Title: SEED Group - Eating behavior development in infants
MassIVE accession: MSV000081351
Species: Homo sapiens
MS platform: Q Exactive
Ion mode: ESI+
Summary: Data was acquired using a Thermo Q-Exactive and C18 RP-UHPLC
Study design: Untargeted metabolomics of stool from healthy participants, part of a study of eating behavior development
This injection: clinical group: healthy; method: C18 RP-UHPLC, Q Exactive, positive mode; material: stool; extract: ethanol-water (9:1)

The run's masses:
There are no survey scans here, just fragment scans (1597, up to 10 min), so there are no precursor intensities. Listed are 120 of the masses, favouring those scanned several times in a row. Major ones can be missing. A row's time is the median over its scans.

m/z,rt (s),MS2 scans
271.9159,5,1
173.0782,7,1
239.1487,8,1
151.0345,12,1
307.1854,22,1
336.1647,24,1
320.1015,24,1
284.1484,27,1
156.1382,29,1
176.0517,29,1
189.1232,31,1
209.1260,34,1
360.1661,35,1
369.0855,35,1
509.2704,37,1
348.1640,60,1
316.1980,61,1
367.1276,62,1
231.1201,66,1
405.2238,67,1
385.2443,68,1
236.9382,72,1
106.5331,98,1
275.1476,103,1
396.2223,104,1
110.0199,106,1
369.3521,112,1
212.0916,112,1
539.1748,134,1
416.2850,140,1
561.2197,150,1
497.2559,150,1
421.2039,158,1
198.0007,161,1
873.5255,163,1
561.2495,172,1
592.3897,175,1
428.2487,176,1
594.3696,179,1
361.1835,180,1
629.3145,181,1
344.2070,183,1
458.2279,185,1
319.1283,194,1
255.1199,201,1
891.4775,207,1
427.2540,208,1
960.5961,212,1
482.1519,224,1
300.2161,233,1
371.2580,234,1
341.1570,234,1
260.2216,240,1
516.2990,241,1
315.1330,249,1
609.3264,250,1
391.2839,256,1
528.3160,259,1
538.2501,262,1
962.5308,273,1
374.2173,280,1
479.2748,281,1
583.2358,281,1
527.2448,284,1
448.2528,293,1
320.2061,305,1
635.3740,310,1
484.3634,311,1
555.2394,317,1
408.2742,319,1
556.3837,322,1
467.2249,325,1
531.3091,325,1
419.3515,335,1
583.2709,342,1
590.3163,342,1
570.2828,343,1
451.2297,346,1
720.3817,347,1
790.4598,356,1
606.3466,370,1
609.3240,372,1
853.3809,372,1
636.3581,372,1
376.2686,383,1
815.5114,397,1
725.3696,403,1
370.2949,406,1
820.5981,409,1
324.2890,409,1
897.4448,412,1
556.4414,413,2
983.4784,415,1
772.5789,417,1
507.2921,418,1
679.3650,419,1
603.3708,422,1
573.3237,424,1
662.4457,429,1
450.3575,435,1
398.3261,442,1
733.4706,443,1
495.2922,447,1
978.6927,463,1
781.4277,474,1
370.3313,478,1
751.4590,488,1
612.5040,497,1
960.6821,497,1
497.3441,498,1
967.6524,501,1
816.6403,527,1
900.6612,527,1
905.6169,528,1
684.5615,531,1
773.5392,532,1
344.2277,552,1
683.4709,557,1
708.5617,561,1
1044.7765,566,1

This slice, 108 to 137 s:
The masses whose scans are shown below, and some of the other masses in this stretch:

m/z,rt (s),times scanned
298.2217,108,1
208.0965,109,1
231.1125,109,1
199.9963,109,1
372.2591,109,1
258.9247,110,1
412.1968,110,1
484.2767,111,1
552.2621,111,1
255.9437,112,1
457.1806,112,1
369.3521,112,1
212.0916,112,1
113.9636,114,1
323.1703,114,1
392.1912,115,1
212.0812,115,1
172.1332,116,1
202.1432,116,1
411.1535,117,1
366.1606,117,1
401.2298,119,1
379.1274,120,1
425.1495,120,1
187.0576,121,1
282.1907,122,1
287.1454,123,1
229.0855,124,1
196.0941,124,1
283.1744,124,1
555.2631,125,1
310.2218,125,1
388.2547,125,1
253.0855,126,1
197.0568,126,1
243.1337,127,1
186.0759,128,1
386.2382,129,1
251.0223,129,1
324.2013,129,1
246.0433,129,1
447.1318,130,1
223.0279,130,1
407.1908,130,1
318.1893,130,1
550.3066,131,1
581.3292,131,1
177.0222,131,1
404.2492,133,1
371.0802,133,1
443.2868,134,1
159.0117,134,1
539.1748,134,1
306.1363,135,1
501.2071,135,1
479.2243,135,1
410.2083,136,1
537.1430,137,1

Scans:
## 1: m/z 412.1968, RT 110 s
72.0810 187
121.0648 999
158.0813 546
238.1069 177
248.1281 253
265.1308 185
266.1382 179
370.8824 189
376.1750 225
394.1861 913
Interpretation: C20H30NO8+; most likely C20H29NO8 as [M+H]+. No structure assigned. Confidence 0.92.
Fragment ions: 72.0810 = C4H10N+; 121.0648 = C8H9O+; 158.0813 = C7H12NO3+; 238.1069 = C12H16NO4+; 248.1281 = C14H18NO3+; 265.1308 = C14H19NO4+•; 266.1382 = C14H20NO4+; 376.1750 = C20H26NO6+; 394.1861 = C20H28NO7+

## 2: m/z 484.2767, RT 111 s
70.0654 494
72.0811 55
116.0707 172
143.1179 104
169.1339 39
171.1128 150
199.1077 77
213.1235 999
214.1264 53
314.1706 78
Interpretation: C22H38N5O7+; most likely C22H37N5O7 as [M+H]+. No structure assigned. Confidence 1.00. Likely class: Polypeptides.
Possible structures for C22H37N5O7 [M+H]+ (probability): CC(N)C(=O)NC(C(=O)NC(C(=O)N1CCCC1C(=O)N1CCCC1C(=O)O)C(C)O)C(C)C (in silico): 16%; something else: 84%
Fragment ions: 70.0654 = C4H8N+; 72.0811 = C4H10N+; 116.0707 = C5H10NO2+; 143.1179 = C7H15N2O+; 171.1128 = C8H15N2O2+; 199.1077 = C9H15N2O3+; 213.1235 = C10H17N2O3+; 314.1706 = C14H24N3O5+

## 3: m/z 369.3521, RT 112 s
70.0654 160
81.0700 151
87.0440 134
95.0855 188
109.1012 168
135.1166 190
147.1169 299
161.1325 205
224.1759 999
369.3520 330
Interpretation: Low-mass fragments fit 161.1325 C12H17+, 147.1169 C11H15+, 135.1166 C10H15+, 109.1012 C8H13+, 95.0855 C7H11+, 87.0440 C4H7O2+, 81.0700 C6H9+, 70.0654 C4H8N+. Commonly read as 70.0654 (proline immonium), though other structures fit.

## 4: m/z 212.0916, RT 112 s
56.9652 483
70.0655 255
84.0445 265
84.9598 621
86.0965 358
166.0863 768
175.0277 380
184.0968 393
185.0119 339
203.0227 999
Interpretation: Ion formula probably C10H14NO4+. Some main peaks are unassigned, so the spectrum may be mixed.

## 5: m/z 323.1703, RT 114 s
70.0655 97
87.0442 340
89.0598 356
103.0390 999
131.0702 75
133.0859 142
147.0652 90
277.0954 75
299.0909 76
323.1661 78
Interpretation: Ion formula C14H27O8+; adduct and structure open. Confidence 1.00.
Possible structures for C14H26O8 [M+H]+ (probability): 1,4,7,10,13,16,19-heptaoxacyclohenicosan-2-one, O=C1COCCOCCOCCOCCOCCOCCO1: 43%; something else: 57%
Fragment ions: 87.0442 = C4H7O2+; 89.0598 = C4H9O2+; 103.0390 = C4H7O3+; 131.0702 = C6H11O3+; 147.0652 = C6H11O4+; 323.1661 = C14H27O8+ (precursor)

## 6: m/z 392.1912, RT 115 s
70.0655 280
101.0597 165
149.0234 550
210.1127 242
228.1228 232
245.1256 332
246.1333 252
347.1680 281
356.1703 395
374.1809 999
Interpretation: C17H30NO9+; most likely C17H29NO9 as [M+H]+. No structure assigned. Confidence 0.75.
Fragment ions: 70.0655 = C4H8N+; 101.0597 = C5H9O2+; 149.0234 = C8H5O3+; 210.1127 = C11H16NO3+; 228.1228 = C11H18NO4+; 246.1333 = C11H20NO5+; 356.1703 = C17H26NO7+; 374.1809 = C17H28NO8+

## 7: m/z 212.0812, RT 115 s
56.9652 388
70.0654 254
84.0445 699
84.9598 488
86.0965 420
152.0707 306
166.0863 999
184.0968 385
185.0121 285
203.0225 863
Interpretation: Low-mass fragments fit 152.0707 C8H10NO2+, 84.0445 C4H6NO+, 70.0654 C4H8N+. Commonly read as 84.0445 (glutamate or glutamine fragment), 70.0654 (proline immonium), though other structures fit.

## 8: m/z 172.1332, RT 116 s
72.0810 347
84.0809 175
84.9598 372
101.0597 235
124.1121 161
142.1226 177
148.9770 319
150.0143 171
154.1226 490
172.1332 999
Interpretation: C9H18NO2+; most likely C9H17NO2 as [M+H]+. No structure assigned. Confidence 0.76.
Fragment ions: 72.0810 = C4H10N+; 84.0809 = C5H10N+; 101.0597 = C5H9O2+; 124.1121 = C8H14N+; 142.1226 = C8H16NO+; 154.1226 = C9H16NO+; 172.1332 = C9H18NO2+ (precursor)

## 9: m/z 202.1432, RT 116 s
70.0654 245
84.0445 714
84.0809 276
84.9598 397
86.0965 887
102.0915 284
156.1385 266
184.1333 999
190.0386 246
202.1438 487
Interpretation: C10H20NO3+; most likely C10H19NO3 as [M+H]+. No structure assigned. Confidence 0.89.
Fragment ions: 70.0654 = C4H8N+; 84.0445 = C4H6NO+; 84.0809 = C5H10N+; 86.0965 = C5H12N+; 102.0915 = C5H12NO+; 156.1385 = C9H18NO+; 184.1333 = C10H18NO2+; 202.1438 = C10H20NO3+ (precursor)

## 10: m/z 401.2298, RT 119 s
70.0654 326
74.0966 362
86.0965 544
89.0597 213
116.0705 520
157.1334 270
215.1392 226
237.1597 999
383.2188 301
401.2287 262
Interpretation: Losses from the precursor: H2O to 383.2188. Low-mass fragments fit 157.1334 C8H17N2O+, 116.0705 C5H10NO2+, 89.0597 C4H9O2+, 86.0965 C5H12N+, 74.0966 C4H12N+, 70.0654 C4H8N+. Commonly read as 89.0597 (polyethylene glycol unit), 86.0965 (leucine or isoleucine immonium), 70.0654 (proline immonium), though other structures fit.

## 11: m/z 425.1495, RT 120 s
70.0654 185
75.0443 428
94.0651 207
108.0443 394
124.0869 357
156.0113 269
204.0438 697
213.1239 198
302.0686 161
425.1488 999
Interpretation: C18H25N4O6S+; most likely C18H24N4O6S as [M+H]+. No structure assigned. Confidence 0.90.
Possible structures for C18H24N4O6S [M+H]+ (probability): Cc1cc(C)nc(NS(=O)(=O)c2ccc(NC3OC(C)C(O)C(O)C3O)cc2)n1 (in silico): 21%; something else: 79%
Fragment ions: 70.0654 = C4H8N+; 75.0443 = C3H7O2+; 94.0651 = C6H8N+; 108.0443 = C6H6NO+; 124.0869 = C6H10N3+; 156.0113 = C6H6NO2S+; 213.1239 = C10H17N2O3+; 302.0686 = C12H16NO6S+; 425.1488 = C18H25N4O6S+ (precursor)

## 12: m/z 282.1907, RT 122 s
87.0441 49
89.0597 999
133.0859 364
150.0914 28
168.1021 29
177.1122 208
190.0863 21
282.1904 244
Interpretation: Likely 18-Crown-6, C1COCCOCCOCCOCCOCCO1 (C12H24O6, [M+NH4]+). Confidence 0.79. Likely class: Organooxygen compounds.
Possible structures for C12H24O6 [M+NH4]+ (probability): 18-Crown-6, C1COCCOCCOCCOCCOCCO1: 79%; something else: 21%
Fragment ions: 87.0441 = C4H7O2+; 89.0597 = C4H9O2+; 177.1122 = C8H17O4+; 282.1904 = C12H28NO6+ (precursor)

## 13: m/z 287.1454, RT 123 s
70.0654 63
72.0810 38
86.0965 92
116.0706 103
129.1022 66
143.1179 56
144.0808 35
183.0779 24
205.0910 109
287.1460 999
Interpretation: Comes out with scan 12, and together they fit one molecule, C12H24O6, as [M+NH4]+ there and [M+Na]+ here. From this scan alone: Low-mass fragments fit 86.0965 C5H12N+, 72.0810 C4H10N+, 70.0654 C4H8N+. Commonly read as 86.0965 (leucine or isoleucine immonium), 70.0654 (proline immonium), though other structures fit.

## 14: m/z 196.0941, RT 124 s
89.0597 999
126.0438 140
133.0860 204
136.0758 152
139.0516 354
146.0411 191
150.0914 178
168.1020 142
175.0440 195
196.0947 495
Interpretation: C8H15NNaO3+; most likely C8H15NO3 as [M+Na]+. No structure assigned. Confidence 0.91. Likely class: Carboxylic acids and derivatives. This ion alone may not settle the call.
Fragment ions: 89.0597 = C4H9O2+; 136.0758 = C8H10NO+; 196.0947 = C8H15NNaO3+ (precursor)

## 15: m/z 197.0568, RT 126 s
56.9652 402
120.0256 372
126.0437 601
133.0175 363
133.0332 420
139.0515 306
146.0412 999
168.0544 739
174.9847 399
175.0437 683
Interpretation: Unknown.

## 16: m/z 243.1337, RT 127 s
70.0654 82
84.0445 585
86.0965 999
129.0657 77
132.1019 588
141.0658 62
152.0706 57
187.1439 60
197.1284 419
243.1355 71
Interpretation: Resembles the [M+H]+ spectrum of Pyroglutamylvaline (CC(C)C(NC(=O)C1CCC(=O)N1)C(=O)O, m/z 229.1183); the precursor differs by +CH2. Likely C11H18N2O4, observed as [M+H]+. Likely change: one more CH2 (methylated form or homolog). The formula is firmer than the structure.
Fragment ions: 70.0654 = C4H8N+; 84.0445 = C4H6NO+; 86.0965 = C5H12N+; 129.0657 = C5H9N2O2+; 132.1019 = C6H14NO2+; 197.1284 = C10H17N2O2+; 243.1355 = C11H19N2O4+ (precursor)

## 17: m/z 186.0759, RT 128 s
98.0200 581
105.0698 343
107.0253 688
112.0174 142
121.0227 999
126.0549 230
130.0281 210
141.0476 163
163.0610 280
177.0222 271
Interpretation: Ion formula probably C8H12NO4+. Some main peaks are unassigned, so the spectrum may be mixed.

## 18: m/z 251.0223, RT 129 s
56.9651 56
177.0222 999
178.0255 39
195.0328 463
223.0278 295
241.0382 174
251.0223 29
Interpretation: Reads as calcium adduct ion (CaC10H11O5+). Confidence 0.95.

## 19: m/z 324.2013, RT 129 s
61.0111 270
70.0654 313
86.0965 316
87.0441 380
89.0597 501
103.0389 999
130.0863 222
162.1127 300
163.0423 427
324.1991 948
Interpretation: Ion formula probably C14H30NO7+. This ion alone may not settle the call. Confidence 0.88.
Fragment ions: 70.0654 = C4H8N+; 86.0965 = C5H12N+; 87.0441 = C4H7O2+; 89.0597 = C4H9O2+; 103.0389 = C4H7O3+; 130.0863 = C6H12NO2+; 162.1127 = C7H16NO3+; 324.1991 = C14H30NO7+ (precursor)

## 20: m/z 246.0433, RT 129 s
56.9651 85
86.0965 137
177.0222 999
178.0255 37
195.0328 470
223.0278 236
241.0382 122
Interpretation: Reads as calcium adduct ion (CaC11H12NO3+). Confidence 0.63.

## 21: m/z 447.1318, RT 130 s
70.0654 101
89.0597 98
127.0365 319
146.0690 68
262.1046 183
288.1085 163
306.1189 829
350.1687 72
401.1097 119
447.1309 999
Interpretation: Low-mass fragments fit 89.0597 C4H9O2+, 70.0654 C4H8N+.

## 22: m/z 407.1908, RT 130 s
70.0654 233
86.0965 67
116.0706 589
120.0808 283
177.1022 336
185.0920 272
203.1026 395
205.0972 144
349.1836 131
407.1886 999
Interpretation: Low-mass fragments fit 120.0808 C8H10N+, 116.0706 C5H10NO2+, 86.0965 C5H12N+, 70.0654 C4H8N+. Commonly read as 120.0808 (phenylalanine immonium), 70.0654 (proline immonium), though other structures fit. Ranked ion formulas (unconfirmed): C19H27N4O6+ 0.11.

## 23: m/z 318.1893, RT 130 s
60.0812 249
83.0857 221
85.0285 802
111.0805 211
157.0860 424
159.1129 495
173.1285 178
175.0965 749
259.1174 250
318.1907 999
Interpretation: acylcarnitine; CAR 8:1;O2; C15H27NO6; [M+H]+.
Fragment ions: 60.0812 = C3H10N+; 83.0857 = C6H11+; 85.0285 = C4H5O2+; 111.0805 = C7H11O+; 157.0860 = C8H13O3+; 175.0965 = C8H15O4+; 259.1174 = C12H19O6+; 318.1907 = C15H28NO6+ (precursor)

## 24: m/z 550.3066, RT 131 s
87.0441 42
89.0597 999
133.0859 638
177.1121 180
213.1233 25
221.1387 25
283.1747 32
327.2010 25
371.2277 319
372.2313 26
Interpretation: C22H48NO14+; most likely C22H44O14 as [M+NH4]+. No structure assigned. Confidence 0.99. Likely class: Organooxygen compounds.
Possible structures for C22H44O14 [M+NH4]+ (probability): OCCOCCOCCOCCOCCOCCOCCOCCOC1OC(CO)C(O)C(O)C1O (in silico): 20%; something else: 80%
Fragment ions: 87.0441 = C4H7O2+; 89.0597 = C4H9O2+; 177.1121 = C8H17O4+; 371.2277 = C16H35O9+

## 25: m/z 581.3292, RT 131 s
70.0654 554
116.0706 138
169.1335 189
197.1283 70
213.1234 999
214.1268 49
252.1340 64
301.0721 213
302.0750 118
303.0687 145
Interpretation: C27H45N6O8+; most likely C27H44N6O8 as [M+H]+. No structure assigned. Confidence 0.95. Likely class: Polypeptides.
Fragment ions: 70.0654 = C4H8N+; 116.0706 = C5H10NO2+; 169.1335 = C9H17N2O+; 197.1283 = C10H17N2O2+; 213.1234 = C10H17N2O3+; 252.1340 = C12H18N3O3+; 301.0721 = C17H9N4O2+; 303.0687 = C8H11N6O7+

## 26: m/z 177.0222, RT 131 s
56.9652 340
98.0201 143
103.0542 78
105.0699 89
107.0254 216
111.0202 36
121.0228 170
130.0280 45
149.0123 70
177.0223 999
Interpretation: No annotation.

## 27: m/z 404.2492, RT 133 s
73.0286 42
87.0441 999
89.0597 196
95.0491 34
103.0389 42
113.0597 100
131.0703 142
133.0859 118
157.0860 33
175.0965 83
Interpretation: Ion formula probably C16H38NO10+. This ion alone may not settle the call. Confidence 0.81.
Fragment ions: 73.0286 = C3H5O2+; 87.0441 = C4H7O2+; 89.0597 = C4H9O2+; 103.0389 = C4H7O3+; 113.0597 = C6H9O2+; 131.0703 = C6H11O3+; 175.0965 = C8H15O4+

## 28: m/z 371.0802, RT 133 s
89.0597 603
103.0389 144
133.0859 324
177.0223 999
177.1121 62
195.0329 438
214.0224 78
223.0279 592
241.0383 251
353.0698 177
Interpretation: Likely metal adduct ion. A better scan would help confirm this. Confidence 0.77.

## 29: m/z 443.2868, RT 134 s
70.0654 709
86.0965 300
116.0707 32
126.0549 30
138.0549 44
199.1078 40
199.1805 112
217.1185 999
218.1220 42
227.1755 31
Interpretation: C21H39N4O6+; most likely C21H38N4O6 as [M+H]+. No structure assigned. Confidence 0.99.
Possible structures for C21H38N4O6 [M+H]+ (probability): CCC(C)C(N)C(=O)NC(C(=O)N1CCCC1C(=O)NC(C(=O)O)C(C)O)C(C)CC (in silico): 5%; CCC(C)C(NC(=O)C(N)CC(C)C)C(=O)N1CCCC1C(=O)NC(C(=O)O)C(C)O (in silico): 4%; CCC(C)C(N)C(=O)NC(CC(C)C)C(=O)N1CCCC1C(=O)NC(C(=O)O)C(C)O (in silico): 3%; something else: 88%
Fragment ions: 70.0654 = C4H8N+; 86.0965 = C5H12N+; 138.0549 = C7H8NO2+; 199.1805 = C11H23N2O+; 217.1185 = C9H17N2O4+

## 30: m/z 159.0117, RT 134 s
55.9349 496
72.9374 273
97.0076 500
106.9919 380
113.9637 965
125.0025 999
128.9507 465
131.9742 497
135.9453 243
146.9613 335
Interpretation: No confident match or formula.

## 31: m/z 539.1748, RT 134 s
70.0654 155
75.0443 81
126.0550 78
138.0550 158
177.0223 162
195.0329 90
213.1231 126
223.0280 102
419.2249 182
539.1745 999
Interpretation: Low-mass fragments fit 138.0550 C7H8NO2+, 126.0550 C6H8NO2+, 75.0443 C3H7O2+, 70.0654 C4H8N+. Commonly read as 70.0654 (proline immonium), though other structures fit.

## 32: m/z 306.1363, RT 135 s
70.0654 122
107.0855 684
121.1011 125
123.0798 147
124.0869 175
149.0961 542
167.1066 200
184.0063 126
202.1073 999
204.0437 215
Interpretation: C13H24NO5S+; most likely C13H23NO5S as [M+H]+. No structure assigned. Confidence 0.88. Likely class: Carboxylic acids and derivatives.
Fragment ions: 70.0654 = C4H8N+; 107.0855 = C8H11+; 121.1011 = C9H13+; 123.0798 = C8H11O+; 149.0961 = C10H13O+; 167.1066 = C10H15O2+; 202.1073 = C9H16NO4+

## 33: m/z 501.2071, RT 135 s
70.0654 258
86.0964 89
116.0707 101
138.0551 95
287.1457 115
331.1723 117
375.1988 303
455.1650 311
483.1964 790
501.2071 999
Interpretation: Losses from the precursor: H2O to 483.1964, C2H6O to 455.1650. Low-mass fragments fit 138.0551 C7H8NO2+, 116.0707 C5H10NO2+, 86.0964 C5H12N+, 70.0654 C4H8N+. Commonly read as 70.0654 (proline immonium), though other structures fit.

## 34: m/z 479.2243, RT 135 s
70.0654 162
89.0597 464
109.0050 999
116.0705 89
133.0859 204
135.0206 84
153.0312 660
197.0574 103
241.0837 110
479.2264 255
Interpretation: Low-mass fragments fit 116.0705 C5H10NO2+, 89.0597 C4H9O2+, 70.0654 C4H8N+. Commonly read as 89.0597 (polyethylene glycol unit), 70.0654 (proline immonium), though other structures fit.

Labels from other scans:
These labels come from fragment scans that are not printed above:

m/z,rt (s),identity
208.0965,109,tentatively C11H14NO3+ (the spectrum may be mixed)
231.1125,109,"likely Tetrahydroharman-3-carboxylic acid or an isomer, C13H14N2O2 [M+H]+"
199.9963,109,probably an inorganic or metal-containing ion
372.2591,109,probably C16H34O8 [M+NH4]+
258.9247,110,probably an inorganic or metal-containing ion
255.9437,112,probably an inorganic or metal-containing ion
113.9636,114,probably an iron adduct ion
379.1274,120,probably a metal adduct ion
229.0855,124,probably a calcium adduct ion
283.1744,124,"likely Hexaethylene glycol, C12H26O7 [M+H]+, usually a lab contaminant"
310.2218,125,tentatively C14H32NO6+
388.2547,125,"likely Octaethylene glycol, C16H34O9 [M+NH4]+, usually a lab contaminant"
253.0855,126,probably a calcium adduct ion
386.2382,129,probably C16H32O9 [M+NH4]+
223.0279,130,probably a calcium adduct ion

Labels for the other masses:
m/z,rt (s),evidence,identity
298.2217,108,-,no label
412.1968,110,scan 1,probably C20H29NO8 [M+H]+
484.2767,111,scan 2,probably C22H37N5O7 [M+H]+
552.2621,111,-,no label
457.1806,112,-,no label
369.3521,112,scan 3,no label
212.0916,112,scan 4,tentatively C10H14NO4+ (the spectrum may be mixed)
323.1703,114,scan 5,C14H27O8+
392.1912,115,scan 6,probably C17H29NO9 [M+H]+
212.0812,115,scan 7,no label
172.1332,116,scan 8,probably C9H17NO2 [M+H]+
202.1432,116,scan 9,probably C10H19NO3 [M+H]+
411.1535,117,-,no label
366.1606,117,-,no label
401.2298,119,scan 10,no label
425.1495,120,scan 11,probably C18H24N4O6S [M+H]+
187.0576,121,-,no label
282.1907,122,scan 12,"likely 18-Crown-6, C12H24O6 [M+NH4]+, usually a lab contaminant"
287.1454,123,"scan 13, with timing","probably [M+Na]+ of the molecule that gives 282.1907 (likely 18-Crown-6), usually a lab contaminant"
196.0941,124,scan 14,probably C8H15NO3 [M+Na]+
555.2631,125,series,"probably an ethoxylated polymer, one of a series 44.026 Da apart in neutral mass"
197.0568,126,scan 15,no label
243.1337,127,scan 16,probably C11H18N2O4 [M+H]+
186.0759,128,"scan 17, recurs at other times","tentatively C8H12NO4+ (the spectrum may be mixed) (perhaps background, or a peak's tail)"
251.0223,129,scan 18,probably a calcium adduct ion
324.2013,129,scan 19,tentatively C14H30NO7+
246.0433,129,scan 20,probably a calcium adduct ion
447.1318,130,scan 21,no label
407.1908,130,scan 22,no label
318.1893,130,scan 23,"CAR 8:1;O2, C15H27NO6 [M+H]+"
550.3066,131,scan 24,"probably C22H44O14 [M+NH4]+, in a PEG-type series, so probably a contaminant"
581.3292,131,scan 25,probably C27H44N6O8 [M+H]+
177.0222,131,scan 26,no label
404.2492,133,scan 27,tentatively C16H38NO10+
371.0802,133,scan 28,probably a metal adduct ion
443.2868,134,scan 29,probably C21H38N4O6 [M+H]+
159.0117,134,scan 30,no label
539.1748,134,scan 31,no label
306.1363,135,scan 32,probably C13H23NO5S [M+H]+
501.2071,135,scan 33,no label
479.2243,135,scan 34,no label
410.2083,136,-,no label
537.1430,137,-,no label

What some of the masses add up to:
- At 122 s, 2 masses probably come from one molecule, likely 18-Crown-6 (C12H24O6), usually a lab contaminant: 282.1907 [M+NH4]+ and 287.1454 [M+Na]+.